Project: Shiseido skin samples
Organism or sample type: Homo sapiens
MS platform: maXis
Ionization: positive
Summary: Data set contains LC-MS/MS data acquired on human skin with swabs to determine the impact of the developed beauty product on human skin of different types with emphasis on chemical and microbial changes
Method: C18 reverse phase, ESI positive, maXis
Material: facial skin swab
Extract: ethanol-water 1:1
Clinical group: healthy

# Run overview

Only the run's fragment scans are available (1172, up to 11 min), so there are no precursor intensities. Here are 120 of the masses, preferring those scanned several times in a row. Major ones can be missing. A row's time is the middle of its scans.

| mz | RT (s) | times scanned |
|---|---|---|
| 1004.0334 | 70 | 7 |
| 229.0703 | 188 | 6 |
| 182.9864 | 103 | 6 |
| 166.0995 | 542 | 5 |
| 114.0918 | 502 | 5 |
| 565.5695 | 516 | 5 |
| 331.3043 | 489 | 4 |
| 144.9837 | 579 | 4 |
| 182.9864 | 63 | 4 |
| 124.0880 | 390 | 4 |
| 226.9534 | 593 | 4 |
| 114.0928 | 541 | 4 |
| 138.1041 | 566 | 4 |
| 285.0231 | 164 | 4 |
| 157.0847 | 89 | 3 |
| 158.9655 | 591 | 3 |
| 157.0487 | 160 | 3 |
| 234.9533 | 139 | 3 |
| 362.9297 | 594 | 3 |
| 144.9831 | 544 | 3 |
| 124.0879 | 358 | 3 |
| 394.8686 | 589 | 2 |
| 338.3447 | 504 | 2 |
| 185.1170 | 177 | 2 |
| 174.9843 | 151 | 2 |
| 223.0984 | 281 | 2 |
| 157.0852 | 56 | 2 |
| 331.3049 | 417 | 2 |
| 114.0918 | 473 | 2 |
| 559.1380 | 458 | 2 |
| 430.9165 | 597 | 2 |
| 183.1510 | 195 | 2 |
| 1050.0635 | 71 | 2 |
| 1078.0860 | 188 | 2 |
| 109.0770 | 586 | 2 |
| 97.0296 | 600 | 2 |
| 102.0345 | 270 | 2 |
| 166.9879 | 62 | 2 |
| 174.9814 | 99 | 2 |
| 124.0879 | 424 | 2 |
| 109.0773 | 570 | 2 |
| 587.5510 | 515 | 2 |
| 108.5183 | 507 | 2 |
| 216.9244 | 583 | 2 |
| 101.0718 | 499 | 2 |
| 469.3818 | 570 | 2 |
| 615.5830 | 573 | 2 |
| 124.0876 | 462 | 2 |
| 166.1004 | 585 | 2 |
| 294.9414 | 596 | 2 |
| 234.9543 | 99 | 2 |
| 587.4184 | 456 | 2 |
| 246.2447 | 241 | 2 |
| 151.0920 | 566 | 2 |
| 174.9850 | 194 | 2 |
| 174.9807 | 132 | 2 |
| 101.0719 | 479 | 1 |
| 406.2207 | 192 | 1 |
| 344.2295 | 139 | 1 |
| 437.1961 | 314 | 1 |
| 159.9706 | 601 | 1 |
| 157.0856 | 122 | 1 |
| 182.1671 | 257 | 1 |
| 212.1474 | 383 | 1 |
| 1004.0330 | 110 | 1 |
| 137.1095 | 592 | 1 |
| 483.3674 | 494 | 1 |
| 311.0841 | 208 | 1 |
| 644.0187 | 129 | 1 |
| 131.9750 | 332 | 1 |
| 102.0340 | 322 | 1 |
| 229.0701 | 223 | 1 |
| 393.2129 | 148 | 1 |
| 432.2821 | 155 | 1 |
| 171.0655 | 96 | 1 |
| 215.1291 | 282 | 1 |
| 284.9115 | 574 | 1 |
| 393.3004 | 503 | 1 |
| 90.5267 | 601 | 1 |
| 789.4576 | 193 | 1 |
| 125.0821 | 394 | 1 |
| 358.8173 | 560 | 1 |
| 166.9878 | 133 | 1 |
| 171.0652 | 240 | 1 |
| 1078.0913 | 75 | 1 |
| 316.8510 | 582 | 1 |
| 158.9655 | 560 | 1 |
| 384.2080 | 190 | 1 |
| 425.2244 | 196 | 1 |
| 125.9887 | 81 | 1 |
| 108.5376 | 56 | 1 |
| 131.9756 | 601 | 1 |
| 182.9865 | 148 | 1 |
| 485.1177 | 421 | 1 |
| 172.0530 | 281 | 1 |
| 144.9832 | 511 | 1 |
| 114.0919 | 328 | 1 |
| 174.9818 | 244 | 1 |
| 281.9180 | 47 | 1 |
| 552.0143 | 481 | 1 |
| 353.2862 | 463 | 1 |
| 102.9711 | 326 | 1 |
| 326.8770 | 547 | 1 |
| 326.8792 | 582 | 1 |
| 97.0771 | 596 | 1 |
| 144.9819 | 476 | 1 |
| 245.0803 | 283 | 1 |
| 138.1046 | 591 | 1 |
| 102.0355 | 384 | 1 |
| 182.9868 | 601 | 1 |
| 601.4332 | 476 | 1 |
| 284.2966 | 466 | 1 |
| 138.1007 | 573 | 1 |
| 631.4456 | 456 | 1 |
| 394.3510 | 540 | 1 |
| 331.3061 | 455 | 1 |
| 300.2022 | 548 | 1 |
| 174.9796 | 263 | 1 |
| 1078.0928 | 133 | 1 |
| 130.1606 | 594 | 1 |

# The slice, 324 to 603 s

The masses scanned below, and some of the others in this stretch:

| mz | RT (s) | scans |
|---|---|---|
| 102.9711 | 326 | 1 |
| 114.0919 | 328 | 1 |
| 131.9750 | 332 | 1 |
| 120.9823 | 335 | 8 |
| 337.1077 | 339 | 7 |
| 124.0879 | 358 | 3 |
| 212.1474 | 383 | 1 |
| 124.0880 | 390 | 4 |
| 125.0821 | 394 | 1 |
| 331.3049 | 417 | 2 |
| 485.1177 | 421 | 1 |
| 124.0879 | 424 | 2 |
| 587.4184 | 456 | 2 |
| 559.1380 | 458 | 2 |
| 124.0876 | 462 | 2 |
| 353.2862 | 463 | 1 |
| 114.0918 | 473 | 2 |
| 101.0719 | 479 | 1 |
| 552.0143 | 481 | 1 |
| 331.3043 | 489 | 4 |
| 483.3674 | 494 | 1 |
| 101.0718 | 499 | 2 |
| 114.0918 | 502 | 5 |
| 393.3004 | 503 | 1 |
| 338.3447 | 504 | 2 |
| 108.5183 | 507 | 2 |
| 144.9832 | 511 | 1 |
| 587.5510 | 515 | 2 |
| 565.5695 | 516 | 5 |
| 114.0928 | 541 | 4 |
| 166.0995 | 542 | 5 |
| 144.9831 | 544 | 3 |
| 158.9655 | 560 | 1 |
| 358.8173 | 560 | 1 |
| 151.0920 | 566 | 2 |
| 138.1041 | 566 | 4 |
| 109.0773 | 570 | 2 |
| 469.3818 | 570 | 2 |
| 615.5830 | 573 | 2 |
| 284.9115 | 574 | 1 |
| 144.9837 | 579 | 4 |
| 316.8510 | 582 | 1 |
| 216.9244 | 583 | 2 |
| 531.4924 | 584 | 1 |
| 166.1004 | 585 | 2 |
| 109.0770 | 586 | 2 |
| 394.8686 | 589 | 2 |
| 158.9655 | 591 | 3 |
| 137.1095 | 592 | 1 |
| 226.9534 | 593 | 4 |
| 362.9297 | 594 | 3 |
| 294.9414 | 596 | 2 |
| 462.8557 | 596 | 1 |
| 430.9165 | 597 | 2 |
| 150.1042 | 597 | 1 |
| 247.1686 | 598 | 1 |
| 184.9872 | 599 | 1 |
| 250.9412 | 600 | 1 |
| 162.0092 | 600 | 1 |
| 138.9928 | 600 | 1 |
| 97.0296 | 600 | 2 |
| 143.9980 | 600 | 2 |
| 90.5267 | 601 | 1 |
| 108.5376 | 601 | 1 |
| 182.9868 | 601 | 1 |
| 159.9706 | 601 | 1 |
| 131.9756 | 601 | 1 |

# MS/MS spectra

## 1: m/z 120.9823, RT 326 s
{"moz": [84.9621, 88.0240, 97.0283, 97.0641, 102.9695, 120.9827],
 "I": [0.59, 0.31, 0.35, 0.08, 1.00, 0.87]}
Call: Reads as inorganic or metal-containing ion. This scan alone may not settle the call.

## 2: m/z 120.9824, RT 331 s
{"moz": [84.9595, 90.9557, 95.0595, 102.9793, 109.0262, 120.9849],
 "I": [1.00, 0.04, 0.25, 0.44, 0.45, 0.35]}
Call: Reads as inorganic or metal-containing ion. This scan alone may not settle the call.

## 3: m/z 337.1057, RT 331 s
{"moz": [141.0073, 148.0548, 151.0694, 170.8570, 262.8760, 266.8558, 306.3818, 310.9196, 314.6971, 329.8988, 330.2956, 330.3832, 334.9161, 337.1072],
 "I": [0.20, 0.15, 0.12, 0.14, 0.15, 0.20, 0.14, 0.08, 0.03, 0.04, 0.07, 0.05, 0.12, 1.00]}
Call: Best ion formula, uncertain: C18H18NaO5+. Another ion of the same compound would help confirm this.

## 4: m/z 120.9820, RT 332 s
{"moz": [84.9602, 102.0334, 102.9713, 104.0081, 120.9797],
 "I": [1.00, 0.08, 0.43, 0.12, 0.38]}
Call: Reads as inorganic or metal-containing ion. This scan alone may not settle the call.

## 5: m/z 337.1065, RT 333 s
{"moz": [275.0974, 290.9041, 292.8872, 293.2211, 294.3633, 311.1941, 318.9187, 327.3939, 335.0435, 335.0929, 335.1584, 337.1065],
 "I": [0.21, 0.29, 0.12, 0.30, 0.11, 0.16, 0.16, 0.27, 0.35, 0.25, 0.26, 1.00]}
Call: Best ion formula, uncertain: C18H18NaO5+. Another ion of the same compound would help confirm this. Much of the strong signal is not assigned to this ion.

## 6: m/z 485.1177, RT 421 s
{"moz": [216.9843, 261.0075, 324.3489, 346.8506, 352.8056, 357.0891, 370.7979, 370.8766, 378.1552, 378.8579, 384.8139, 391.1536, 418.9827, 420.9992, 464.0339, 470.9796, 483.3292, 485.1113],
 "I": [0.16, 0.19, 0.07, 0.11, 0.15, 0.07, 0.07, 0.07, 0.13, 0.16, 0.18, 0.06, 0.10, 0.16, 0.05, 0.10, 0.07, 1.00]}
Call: Best ion formula, uncertain: C23H21F3N2NaO3S+. Another ion of the same compound would help confirm this.

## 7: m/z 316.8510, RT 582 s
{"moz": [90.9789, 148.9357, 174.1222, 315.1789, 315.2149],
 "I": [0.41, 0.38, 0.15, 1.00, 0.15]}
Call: Reads as inorganic or metal-containing ion. This scan alone may not settle the call.

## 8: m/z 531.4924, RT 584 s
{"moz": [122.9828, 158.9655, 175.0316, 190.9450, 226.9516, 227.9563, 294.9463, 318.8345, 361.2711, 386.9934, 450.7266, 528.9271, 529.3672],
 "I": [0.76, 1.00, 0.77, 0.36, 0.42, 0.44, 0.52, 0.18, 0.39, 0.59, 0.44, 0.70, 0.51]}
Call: Best ion formula, uncertain: C32H64N2NaO2+. Another ion of the same compound would help confirm this.

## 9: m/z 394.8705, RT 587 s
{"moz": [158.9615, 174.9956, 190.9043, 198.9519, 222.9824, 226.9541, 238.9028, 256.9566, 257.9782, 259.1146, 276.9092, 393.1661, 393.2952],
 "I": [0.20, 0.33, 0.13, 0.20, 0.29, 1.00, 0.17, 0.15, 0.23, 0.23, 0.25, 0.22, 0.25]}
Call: Reads as inorganic or metal-containing ion. This scan alone may not settle the call.

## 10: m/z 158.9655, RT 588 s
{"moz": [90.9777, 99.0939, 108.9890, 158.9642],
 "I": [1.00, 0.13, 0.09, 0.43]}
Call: Reads as salt cluster ion. This scan alone may not settle the call.

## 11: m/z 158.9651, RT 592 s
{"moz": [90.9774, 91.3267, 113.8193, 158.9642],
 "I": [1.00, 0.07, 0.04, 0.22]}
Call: Reads as salt cluster ion. This scan alone may not settle the call.

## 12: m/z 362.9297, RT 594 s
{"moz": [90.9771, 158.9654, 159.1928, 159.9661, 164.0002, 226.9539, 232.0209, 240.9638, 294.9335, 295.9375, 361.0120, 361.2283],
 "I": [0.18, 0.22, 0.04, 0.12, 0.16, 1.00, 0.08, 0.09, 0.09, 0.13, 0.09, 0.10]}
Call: Reads as salt cluster ion. This scan alone may not settle the call.

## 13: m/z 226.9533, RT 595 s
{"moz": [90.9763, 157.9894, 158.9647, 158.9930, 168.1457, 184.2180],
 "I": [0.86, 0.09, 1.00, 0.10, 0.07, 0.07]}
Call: Reads as salt cluster ion. This scan alone may not settle the call.

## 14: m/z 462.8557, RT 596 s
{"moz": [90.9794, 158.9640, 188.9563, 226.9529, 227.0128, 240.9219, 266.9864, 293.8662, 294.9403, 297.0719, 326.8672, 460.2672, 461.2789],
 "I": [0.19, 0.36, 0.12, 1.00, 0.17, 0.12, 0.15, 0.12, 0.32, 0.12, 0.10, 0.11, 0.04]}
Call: Reads as inorganic or metal-containing ion.

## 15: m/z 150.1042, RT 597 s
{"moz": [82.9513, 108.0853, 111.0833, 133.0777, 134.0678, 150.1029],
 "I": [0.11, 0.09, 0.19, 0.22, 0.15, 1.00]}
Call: Best ion formula, uncertain: C8H12N3+. This scan alone may not settle the call.

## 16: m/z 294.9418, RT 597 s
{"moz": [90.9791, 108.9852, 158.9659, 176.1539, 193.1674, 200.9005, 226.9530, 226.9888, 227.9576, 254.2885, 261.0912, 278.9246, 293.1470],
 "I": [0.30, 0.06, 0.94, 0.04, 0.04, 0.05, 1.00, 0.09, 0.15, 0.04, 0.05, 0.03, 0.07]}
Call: Reads as salt cluster ion.

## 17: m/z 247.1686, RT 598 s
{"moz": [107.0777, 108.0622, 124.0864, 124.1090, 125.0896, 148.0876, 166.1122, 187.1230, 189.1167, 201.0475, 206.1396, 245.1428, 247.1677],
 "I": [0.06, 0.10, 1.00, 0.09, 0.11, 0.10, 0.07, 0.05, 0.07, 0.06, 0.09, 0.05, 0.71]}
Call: Best ion formula, uncertain: C12H19N6+. This scan alone may not settle the call.
Peak formulas, by exact mass: 247.1677: C12H19N6+ precursor; 206.1396: C10H16N5+ (C2H3N lost); 148.0876: C8H10N3+ (C4H9N3 lost); 124.0864: C6H10N3+

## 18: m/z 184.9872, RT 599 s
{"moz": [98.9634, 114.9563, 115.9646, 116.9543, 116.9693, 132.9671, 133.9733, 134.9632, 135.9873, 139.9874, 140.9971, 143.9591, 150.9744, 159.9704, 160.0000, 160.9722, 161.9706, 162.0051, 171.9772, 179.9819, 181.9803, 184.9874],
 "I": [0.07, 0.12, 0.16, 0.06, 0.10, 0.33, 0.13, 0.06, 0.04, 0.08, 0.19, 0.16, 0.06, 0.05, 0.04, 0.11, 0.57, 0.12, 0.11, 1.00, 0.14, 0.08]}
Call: Reads as inorganic or metal-containing ion.

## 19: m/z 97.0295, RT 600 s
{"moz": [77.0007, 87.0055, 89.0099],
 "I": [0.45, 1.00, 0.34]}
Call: Best ion formula, uncertain: C5H5O2+. This scan alone may not settle the call. Much of the strong signal is not assigned to this ion.

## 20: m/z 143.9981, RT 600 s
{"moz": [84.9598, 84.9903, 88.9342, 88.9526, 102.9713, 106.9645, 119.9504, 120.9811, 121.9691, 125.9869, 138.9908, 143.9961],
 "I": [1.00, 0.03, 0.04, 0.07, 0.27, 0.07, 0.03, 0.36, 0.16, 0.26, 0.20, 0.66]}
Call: Reads as inorganic or metal-containing ion.

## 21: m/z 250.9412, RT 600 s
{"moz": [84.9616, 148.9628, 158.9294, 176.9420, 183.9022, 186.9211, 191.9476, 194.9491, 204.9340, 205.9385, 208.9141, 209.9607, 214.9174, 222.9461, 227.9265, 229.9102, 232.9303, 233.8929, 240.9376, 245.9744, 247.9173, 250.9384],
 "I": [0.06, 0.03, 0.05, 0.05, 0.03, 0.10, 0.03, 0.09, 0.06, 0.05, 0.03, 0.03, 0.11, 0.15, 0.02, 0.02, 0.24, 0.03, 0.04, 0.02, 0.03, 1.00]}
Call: Best ion formula, uncertain: C4H5NaO7PS+. This scan alone may not settle the call.
Peak formulas, by exact mass: 250.9384: C4H5NaO7PS+ precursor; 232.9303: C4H3NaO6PS+ (H2O lost); 222.9461: C3H5NaO6PS+ (CO lost); 204.9340: C3H3NaO5PS+ (CH2O2 lost); 186.9211: C3HNaO4PS+ (CH2O2 + H2O lost); 176.9420: C4H2O4PS+

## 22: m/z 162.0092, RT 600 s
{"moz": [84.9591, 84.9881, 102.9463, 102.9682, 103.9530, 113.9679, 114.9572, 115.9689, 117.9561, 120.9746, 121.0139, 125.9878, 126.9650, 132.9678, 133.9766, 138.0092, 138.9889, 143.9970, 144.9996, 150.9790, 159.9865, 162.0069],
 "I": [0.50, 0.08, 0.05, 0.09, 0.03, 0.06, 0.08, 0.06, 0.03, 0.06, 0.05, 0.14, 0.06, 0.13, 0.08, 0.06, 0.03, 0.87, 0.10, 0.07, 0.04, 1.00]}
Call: Reads as inorganic or metal-containing ion.

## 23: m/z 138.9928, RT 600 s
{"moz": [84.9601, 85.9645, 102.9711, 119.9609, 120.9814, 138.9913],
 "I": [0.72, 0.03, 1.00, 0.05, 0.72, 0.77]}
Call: Probably not a sample metabolite as such: calcium adduct ion, CaCH7O5+.

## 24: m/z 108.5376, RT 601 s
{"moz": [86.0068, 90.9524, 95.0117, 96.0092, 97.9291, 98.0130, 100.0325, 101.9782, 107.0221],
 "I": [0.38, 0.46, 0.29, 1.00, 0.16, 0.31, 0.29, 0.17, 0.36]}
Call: Reads as inorganic or metal-containing ion. This scan alone may not settle the call.

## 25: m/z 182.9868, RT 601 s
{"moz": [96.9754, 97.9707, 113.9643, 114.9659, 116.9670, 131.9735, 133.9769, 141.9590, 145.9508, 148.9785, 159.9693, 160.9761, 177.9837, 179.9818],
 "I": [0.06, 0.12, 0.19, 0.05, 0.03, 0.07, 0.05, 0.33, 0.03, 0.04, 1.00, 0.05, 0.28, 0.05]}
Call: Reads as inorganic or metal-containing ion.

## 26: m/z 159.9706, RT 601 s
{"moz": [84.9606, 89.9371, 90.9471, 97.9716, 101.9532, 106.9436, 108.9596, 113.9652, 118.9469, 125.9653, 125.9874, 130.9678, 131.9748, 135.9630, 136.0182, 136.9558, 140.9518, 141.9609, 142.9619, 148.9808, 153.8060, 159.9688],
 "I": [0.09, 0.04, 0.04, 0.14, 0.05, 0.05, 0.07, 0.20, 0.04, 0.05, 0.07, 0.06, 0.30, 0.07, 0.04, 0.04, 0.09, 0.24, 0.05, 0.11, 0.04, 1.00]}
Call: Reads as inorganic or metal-containing ion. This scan alone may not settle the call.

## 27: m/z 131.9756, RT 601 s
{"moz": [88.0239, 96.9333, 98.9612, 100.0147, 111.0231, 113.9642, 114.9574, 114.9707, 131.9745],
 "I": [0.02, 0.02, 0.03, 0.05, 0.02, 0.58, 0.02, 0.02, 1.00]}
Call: Reads as inorganic or metal-containing ion. This scan alone may not settle the call.

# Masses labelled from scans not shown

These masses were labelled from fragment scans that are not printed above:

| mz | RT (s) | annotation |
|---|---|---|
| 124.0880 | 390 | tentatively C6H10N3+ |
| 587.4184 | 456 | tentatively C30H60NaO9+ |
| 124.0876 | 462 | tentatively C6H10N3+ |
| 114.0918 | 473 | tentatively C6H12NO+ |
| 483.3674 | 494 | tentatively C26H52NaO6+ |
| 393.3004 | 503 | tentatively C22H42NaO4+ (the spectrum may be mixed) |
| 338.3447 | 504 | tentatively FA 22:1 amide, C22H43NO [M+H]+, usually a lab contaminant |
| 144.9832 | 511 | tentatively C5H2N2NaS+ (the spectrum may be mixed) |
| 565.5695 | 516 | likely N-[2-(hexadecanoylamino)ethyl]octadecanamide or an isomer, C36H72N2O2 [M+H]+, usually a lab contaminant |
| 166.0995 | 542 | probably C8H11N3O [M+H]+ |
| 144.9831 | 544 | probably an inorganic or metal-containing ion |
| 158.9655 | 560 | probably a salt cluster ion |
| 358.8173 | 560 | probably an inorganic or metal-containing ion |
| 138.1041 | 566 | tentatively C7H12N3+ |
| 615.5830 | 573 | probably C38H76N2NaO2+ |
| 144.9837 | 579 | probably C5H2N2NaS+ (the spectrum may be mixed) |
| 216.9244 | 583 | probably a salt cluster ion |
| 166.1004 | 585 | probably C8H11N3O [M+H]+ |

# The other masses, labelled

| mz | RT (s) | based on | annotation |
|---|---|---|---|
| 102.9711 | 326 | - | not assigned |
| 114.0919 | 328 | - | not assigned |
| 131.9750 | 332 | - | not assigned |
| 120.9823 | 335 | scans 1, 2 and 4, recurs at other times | probably an inorganic or metal-containing ion (perhaps background, or a peak's tail) |
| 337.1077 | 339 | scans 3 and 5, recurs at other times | tentatively C18H18NaO5+ (perhaps background, or a peak's tail) |
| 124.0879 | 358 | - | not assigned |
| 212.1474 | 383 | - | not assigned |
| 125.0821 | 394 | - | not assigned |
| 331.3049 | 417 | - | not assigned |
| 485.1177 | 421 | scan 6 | tentatively C23H21F3N2NaO3S+ |
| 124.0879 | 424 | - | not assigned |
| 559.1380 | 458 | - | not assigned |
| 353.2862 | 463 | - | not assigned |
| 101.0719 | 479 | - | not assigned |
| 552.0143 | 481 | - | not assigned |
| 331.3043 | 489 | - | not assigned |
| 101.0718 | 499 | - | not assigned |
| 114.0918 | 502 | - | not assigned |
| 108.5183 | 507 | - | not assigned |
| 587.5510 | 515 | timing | probably [M+Na]+ of the molecule that gives 565.5695 (likely N-[2-(hexadecanoylamino)ethyl]octadecanamide or an isomer), usually a lab contaminant |
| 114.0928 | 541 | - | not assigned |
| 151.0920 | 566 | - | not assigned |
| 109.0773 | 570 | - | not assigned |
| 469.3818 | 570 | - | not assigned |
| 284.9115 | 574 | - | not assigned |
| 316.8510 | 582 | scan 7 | probably an inorganic or metal-containing ion |
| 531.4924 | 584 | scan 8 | tentatively C32H64N2NaO2+ |
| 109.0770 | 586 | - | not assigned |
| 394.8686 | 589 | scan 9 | probably an inorganic or metal-containing ion |
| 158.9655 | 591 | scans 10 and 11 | probably a salt cluster ion |
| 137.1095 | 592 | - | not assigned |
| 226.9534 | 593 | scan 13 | probably a salt cluster ion |
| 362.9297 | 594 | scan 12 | probably a salt cluster ion |
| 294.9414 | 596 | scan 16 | probably a salt cluster ion |
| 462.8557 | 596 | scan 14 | probably an inorganic or metal-containing ion |
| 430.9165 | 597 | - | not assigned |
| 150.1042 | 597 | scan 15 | tentatively C8H12N3+ |
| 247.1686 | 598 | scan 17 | tentatively C12H19N6+ |
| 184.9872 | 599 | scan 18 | probably an inorganic or metal-containing ion |
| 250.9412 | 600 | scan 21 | tentatively C4H5NaO7PS+ |
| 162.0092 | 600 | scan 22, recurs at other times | probably an inorganic or metal-containing ion (perhaps background, or a peak's tail) |
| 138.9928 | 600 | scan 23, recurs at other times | probably a calcium adduct ion (perhaps background, or a peak's tail) |
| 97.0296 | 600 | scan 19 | tentatively C5H5O2+ (the spectrum may be mixed) |
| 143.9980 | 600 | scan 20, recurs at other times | probably an inorganic or metal-containing ion (perhaps background, or a peak's tail) |
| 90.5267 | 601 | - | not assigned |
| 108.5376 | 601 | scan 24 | probably an inorganic or metal-containing ion |
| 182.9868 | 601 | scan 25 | probably an inorganic or metal-containing ion |
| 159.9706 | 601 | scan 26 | probably an inorganic or metal-containing ion |
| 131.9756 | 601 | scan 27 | probably an inorganic or metal-containing ion |

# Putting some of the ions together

- At 516 s, 2 masses probably come from one molecule, likely N-[2-(hexadecanoylamino)ethyl]octadecanamide or an isomer (C36H72N2O2), usually a lab contaminant: 565.5695 [M+H]+ and 587.5510 [M+Na]+.